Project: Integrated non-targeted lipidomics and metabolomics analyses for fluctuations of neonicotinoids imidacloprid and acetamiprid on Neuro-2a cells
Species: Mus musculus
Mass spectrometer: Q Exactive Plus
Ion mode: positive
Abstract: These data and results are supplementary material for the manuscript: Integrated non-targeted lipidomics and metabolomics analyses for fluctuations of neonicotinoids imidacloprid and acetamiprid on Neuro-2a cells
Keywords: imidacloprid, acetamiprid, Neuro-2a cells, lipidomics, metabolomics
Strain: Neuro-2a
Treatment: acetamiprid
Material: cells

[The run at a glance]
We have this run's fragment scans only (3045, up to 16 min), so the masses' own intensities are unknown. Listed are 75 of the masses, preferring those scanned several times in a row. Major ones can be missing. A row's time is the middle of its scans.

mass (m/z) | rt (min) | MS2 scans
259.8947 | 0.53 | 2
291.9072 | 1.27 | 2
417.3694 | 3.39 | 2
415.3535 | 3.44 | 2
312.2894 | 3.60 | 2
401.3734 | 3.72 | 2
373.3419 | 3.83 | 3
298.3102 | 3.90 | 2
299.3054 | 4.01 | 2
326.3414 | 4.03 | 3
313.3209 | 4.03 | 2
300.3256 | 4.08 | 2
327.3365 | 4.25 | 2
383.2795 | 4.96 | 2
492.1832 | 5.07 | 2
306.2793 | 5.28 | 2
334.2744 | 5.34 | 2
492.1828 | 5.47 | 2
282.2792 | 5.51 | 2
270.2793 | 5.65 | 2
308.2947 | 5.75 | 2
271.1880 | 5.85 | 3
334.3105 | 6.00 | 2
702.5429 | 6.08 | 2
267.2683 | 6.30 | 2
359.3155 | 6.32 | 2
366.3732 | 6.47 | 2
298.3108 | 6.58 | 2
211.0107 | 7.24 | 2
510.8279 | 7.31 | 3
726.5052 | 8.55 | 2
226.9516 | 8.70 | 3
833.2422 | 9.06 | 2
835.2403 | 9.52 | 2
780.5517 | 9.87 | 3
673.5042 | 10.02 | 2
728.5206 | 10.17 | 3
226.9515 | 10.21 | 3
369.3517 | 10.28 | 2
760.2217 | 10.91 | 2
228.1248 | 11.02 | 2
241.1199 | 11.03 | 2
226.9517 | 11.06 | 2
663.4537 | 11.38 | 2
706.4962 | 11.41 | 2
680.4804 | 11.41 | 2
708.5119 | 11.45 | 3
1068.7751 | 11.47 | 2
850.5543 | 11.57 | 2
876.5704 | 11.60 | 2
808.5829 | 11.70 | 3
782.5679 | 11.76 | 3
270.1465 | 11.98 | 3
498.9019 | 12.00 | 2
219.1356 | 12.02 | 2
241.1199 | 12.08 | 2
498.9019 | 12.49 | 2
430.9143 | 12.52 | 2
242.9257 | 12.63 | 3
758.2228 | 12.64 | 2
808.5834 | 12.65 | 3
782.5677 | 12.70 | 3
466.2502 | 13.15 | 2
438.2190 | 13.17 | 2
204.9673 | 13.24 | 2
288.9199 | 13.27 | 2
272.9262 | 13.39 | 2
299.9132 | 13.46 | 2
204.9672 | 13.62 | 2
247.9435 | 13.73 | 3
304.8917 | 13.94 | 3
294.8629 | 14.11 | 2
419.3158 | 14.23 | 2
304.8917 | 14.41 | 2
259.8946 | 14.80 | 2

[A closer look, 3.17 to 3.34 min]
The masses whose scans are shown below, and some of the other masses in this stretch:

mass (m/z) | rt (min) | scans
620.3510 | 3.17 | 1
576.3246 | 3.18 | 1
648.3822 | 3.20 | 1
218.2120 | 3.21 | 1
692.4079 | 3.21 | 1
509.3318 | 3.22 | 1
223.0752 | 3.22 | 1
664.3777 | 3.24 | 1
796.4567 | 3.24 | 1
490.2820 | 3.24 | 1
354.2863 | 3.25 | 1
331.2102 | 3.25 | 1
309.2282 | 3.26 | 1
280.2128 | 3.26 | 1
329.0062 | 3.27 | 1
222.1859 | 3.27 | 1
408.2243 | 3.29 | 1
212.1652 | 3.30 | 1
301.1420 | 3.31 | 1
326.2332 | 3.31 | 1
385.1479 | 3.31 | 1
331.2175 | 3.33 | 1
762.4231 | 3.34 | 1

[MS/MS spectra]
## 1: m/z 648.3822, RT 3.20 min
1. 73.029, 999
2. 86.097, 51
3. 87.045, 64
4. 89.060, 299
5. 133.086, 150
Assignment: Formula candidates: C28H58NO15+, score 0.33. Fragments with one fitting formula: 133.086 C6H13O3+, 89.060 C4H9O2+, 87.045 C4H7O2+, 86.097 C5H12N+, 73.029 C3H5O2+. Possible markers: 133.086 (polyethylene glycol unit), 89.060 (polyethylene glycol unit).

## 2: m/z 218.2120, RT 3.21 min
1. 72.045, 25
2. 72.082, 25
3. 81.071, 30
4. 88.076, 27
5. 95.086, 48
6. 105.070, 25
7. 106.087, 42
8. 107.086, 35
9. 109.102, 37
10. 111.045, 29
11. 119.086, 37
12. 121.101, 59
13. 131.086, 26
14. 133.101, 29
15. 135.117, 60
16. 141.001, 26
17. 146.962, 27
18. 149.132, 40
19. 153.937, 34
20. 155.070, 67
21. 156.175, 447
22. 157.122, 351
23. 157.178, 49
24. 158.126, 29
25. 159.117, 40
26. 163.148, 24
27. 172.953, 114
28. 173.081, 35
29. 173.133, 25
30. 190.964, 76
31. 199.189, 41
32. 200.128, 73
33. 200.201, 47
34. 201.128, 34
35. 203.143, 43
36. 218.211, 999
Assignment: Best ion formula, uncertain: C12H28NO2+.

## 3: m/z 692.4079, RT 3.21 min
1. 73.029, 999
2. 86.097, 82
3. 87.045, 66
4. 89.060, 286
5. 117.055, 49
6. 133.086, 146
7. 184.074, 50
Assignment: Formula candidates: C30H62NO16+, score 0.39. Fragments with one fitting formula: 133.086 C6H13O3+, 89.060 C4H9O2+, 87.045 C4H7O2+, 86.097 C5H12N+, 73.029 C3H5O2+. Possible markers: 89.060 (polyethylene glycol unit).

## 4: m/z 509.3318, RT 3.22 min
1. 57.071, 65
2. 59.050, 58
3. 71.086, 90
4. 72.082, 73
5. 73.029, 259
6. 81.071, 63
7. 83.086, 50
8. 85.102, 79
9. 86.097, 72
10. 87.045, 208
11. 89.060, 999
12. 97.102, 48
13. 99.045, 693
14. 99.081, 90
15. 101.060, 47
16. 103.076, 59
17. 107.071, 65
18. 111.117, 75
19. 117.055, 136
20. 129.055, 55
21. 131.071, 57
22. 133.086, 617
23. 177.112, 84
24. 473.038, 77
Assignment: Formula candidates: C25H49O10+, score 0.77. Top candidate: [M+H]+ of C25H48O10. Under C25H49O10+: fragment formulas: 177.112 C8H17O4+, 133.086 C6H13O3+, 131.071 C6H11O3+, 129.055 C6H9O3+, 117.055 C5H9O3+, 111.117 C8H15+, 107.071 C4H11O3+, 103.076 C5H11O2+, 101.060 C5H9O2+, 99.081 C6H11O+, 99.045 C5H7O2+, 97.102 C7H13+, 89.060 C4H9O2+, 87.045 C4H7O2+, 85.102 C6H13+, 83.086 C6H11+, 81.071 C6H9+, 73.029 C3H5O2+, 71.086 C5H11+, 59.050 C3H7O+, 57.071 C4H9+.

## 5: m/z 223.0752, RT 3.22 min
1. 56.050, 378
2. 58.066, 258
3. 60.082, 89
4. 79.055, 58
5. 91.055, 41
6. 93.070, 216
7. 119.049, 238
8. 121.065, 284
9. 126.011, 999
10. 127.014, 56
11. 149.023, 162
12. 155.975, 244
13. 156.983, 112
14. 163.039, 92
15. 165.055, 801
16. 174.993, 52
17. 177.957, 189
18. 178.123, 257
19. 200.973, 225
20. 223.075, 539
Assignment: Fragments with one fitting formula: 121.065 C8H9O+, 93.070 C7H9+, 79.055 C6H7+, 60.082 C3H10N+, 58.066 C3H8N+.

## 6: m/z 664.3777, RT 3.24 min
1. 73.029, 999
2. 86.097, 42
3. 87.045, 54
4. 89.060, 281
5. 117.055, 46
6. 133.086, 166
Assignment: Best ion formula, uncertain: C28H58NO16+. A better scan would help confirm this. (p = 0.55).
Possible structures for C28H54O16 [M+NH4]+ (probability): 13% O=C(O)CCOCCOCCOCCOCCOCCOCCOCCOCCOCCOCCOCCOCCC(=O)O; 3% O=COCCOCCOCCOCCOCCOCCOCCOCCOCCOCCOCCOCCOCCOC=O (in silico); 84% none of these
Annotated peaks: m/z 133.086 C6H13O3+; m/z 117.055 C5H9O3+; m/z 89.060 C4H9O2+; m/z 87.045 C4H7O2+; m/z 73.029 C3H5O2+

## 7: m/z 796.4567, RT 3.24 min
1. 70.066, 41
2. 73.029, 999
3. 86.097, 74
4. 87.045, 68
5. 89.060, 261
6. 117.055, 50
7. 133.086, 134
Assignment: Fragments with one fitting formula: 133.086 C6H13O3+, 117.055 C5H9O3+, 89.060 C4H9O2+, 87.045 C4H7O2+, 86.097 C5H12N+, 73.029 C3H5O2+. Possible markers: 89.060 (polyethylene glycol unit).

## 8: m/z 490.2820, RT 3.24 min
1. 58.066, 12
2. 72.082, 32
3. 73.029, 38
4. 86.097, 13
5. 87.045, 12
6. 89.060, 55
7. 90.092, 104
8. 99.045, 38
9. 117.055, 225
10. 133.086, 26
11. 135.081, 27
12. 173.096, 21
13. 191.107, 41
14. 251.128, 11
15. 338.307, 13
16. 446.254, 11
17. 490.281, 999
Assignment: Formula candidates: C27H40NO7+, score 0.20. Fragments with one fitting formula: 135.081 C9H11O+, 133.086 C6H13O3+, 117.055 C5H9O3+, 99.045 C5H7O2+, 90.092 C4H12NO+, 89.060 C4H9O2+, 87.045 C4H7O2+, 86.097 C5H12N+, 73.029 C3H5O2+, 72.082 C4H10N+, 58.066 C3H8N+. Possible markers: 89.060 (polyethylene glycol unit).

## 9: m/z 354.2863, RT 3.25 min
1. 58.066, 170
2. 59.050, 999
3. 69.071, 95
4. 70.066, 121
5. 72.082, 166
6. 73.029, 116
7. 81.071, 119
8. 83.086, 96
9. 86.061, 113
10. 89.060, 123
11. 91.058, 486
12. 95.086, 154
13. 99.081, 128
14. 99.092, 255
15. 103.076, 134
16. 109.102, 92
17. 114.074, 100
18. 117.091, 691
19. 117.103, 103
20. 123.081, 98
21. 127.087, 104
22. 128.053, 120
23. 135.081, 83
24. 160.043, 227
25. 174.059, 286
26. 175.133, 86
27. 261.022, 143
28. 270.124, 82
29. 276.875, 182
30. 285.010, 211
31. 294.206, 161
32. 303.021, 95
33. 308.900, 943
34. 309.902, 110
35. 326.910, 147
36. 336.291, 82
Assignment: Fragments with one fitting formula: 135.081 C9H11O+, 127.087 C6H11N2O+, 123.081 C8H11O+, 117.103 C5H13N2O+, 117.091 C6H13O2+, 109.102 C8H13+, 103.076 C5H11O2+, 99.092 C5H11N2+, 99.081 C6H11O+, 95.086 C7H11+, 89.060 C4H9O2+, 86.061 C4H8NO+, 83.086 C6H11+, 81.071 C6H9+, 73.029 C3H5O2+, 72.082 C4H10N+, 70.066 C4H8N+, 69.071 C5H9+, 59.050 C3H7O+.

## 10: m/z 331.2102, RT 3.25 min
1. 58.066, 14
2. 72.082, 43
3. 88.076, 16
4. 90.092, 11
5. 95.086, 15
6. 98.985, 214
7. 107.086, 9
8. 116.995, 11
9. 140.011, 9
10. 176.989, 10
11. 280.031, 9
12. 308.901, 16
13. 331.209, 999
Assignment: Best ion formula, uncertain: C15H32NaO6+. This ion alone may not settle the call. (p = 0.65).
Annotated peaks: m/z 331.209 precursor; m/z 107.086 C8H11+; m/z 95.086 C7H11+

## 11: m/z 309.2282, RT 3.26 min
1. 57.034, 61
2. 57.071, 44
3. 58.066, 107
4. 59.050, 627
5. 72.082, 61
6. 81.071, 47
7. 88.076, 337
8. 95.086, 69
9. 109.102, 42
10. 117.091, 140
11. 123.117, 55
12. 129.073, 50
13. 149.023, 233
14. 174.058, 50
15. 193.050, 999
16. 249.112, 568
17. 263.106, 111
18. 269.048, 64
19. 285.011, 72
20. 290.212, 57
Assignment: Best ion formula, uncertain: C15H33O6+. A better scan would help confirm this. Some main peaks are unassigned, so the spectrum may be mixed.

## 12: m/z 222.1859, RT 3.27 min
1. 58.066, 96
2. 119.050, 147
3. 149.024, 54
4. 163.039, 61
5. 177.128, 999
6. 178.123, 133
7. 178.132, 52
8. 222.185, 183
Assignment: Composition C14H24NO+; not identified further. (p = 0.96).
Annotated peaks: m/z 222.185 precursor; m/z 178.123 C11H16NO+ (loss of C3H8); m/z 177.128 C12H17O+ (loss of C2H7N); m/z 119.050 C8H7O+; m/z 58.066 C3H8N+

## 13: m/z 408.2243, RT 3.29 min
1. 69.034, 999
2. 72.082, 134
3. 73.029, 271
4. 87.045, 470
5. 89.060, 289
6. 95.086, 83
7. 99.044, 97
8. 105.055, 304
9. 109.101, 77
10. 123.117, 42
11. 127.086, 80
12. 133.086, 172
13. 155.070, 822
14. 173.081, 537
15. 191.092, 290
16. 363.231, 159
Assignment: Likely formula C18H30O9 ([M+NH4]+, ion C18H34NO9+). A better scan would help confirm this. (p = 0.78).
Possible structures for C18H30O9 [M+NH4]+ (probability): 15% CCOC(=O)CC(C)OC(=O)CC(C)OC(=O)CC(C)OC(=O)CC(C)O (in silico); 85% none of these
Annotated peaks: m/z 191.092 C8H15O5+; m/z 173.081 C8H13O4+; m/z 155.070 C8H11O3+; m/z 133.086 C6H13O3+; m/z 123.117 C9H15+; m/z 109.101 C8H13+; m/z 105.055 C4H9O3+; m/z 99.044 C5H7O2+; m/z 95.086 C7H11+; m/z 89.060 C4H9O2+; m/z 87.045 C4H7O2+; m/z 73.029 C3H5O2+; m/z 69.034 C4H5O+

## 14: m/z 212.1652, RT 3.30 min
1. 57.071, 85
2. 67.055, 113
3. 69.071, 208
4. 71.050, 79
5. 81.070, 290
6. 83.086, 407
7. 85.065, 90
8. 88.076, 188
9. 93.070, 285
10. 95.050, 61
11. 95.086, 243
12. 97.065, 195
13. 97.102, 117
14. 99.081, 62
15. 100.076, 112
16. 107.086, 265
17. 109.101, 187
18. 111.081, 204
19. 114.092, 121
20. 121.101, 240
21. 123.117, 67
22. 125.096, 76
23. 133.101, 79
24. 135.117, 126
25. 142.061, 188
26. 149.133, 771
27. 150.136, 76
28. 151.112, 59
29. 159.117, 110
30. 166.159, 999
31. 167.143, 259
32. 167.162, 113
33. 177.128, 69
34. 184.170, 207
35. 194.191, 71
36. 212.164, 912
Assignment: Composition C12H22NO2+; not identified further. (p = 1.00).
Possible structures (probability): 16% azacyclotridecane-2,13-dione, O=C1CCCCCCCCCCC(=O)N1 as [M+H]+; 9% 12-amino-12-oxododecanoic acid, NC(=O)CCCCCCCCCCC(=O)O as [M+H-H2O]+ (in silico); 75% none of these
Annotated peaks: m/z 212.164 precursor; m/z 184.170 C11H22NO+ (loss of CO); m/z 177.128 C12H17O+ (loss of H2O + NH3); m/z 167.143 C11H19O+ (loss of CH3NO); m/z 166.159 C11H20N+ (loss of CH2O2); m/z 159.117 C12H15+ (loss of 2 H2O + NH3); m/z 151.112 C10H15O+ (loss of C2H7NO); m/z 149.133 C11H17+ (loss of CH5NO2); m/z 135.117 C10H15+ (loss of C2H7NO2); m/z 133.101 C10H13+; m/z 125.096 C8H13O+ (loss of C4H9NO); m/z 123.117 C9H15+ (loss of C3H7NO2); m/z 121.101 C9H13+ (loss of C3H9NO2); m/z 114.092 C6H12NO+ (loss of C6H10O); m/z 111.081 C7H11O+; m/z 109.101 C8H13+; m/z 107.086 C8H11+; m/z 100.076 C5H10NO+; m/z 99.081 C6H11O+; m/z 97.102 C7H13+; m/z 97.065 C6H9O+; m/z 95.086 C7H11+; m/z 95.050 C6H7O+; m/z 93.070 C7H9+; m/z 88.076 C4H10NO+; m/z 85.065 C5H9O+; m/z 83.086 C6H11+; m/z 81.070 C6H9+; m/z 71.050 C4H7O+; m/z 69.071 C5H9+; m/z 67.055 C5H7+

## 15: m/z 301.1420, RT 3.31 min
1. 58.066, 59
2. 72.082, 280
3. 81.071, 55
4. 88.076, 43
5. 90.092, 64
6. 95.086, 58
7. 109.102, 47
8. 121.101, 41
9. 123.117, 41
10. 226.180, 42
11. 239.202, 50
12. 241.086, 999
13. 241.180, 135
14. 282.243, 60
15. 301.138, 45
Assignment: Fragments with one fitting formula: 95.086 C7H11+, 90.092 C4H12NO+, 81.071 C6H9+, 72.082 C4H10N+.

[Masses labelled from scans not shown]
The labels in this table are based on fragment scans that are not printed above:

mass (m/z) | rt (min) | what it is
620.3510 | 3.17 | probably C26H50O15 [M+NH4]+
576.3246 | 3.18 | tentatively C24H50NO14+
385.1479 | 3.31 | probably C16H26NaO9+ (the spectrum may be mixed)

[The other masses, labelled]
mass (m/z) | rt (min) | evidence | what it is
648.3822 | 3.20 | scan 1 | unlabelled
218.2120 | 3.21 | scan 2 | tentatively C12H28NO2+
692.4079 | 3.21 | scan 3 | unlabelled
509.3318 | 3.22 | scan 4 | unlabelled
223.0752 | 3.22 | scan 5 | unlabelled
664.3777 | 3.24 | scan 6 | tentatively C28H58NO16+
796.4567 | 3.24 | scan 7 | unlabelled
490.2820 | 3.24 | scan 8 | unlabelled
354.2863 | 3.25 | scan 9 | unlabelled
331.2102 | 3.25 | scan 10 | tentatively C15H32NaO6+
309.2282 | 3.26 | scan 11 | tentatively C15H33O6+ (the spectrum may be mixed)
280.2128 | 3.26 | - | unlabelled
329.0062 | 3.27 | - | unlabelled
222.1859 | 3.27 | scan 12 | C14H24NO+
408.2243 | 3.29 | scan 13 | probably C18H30O9 [M+NH4]+
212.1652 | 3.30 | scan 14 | C12H22NO2+
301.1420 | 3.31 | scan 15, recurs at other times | unlabelled (perhaps background, or a peak's tail)
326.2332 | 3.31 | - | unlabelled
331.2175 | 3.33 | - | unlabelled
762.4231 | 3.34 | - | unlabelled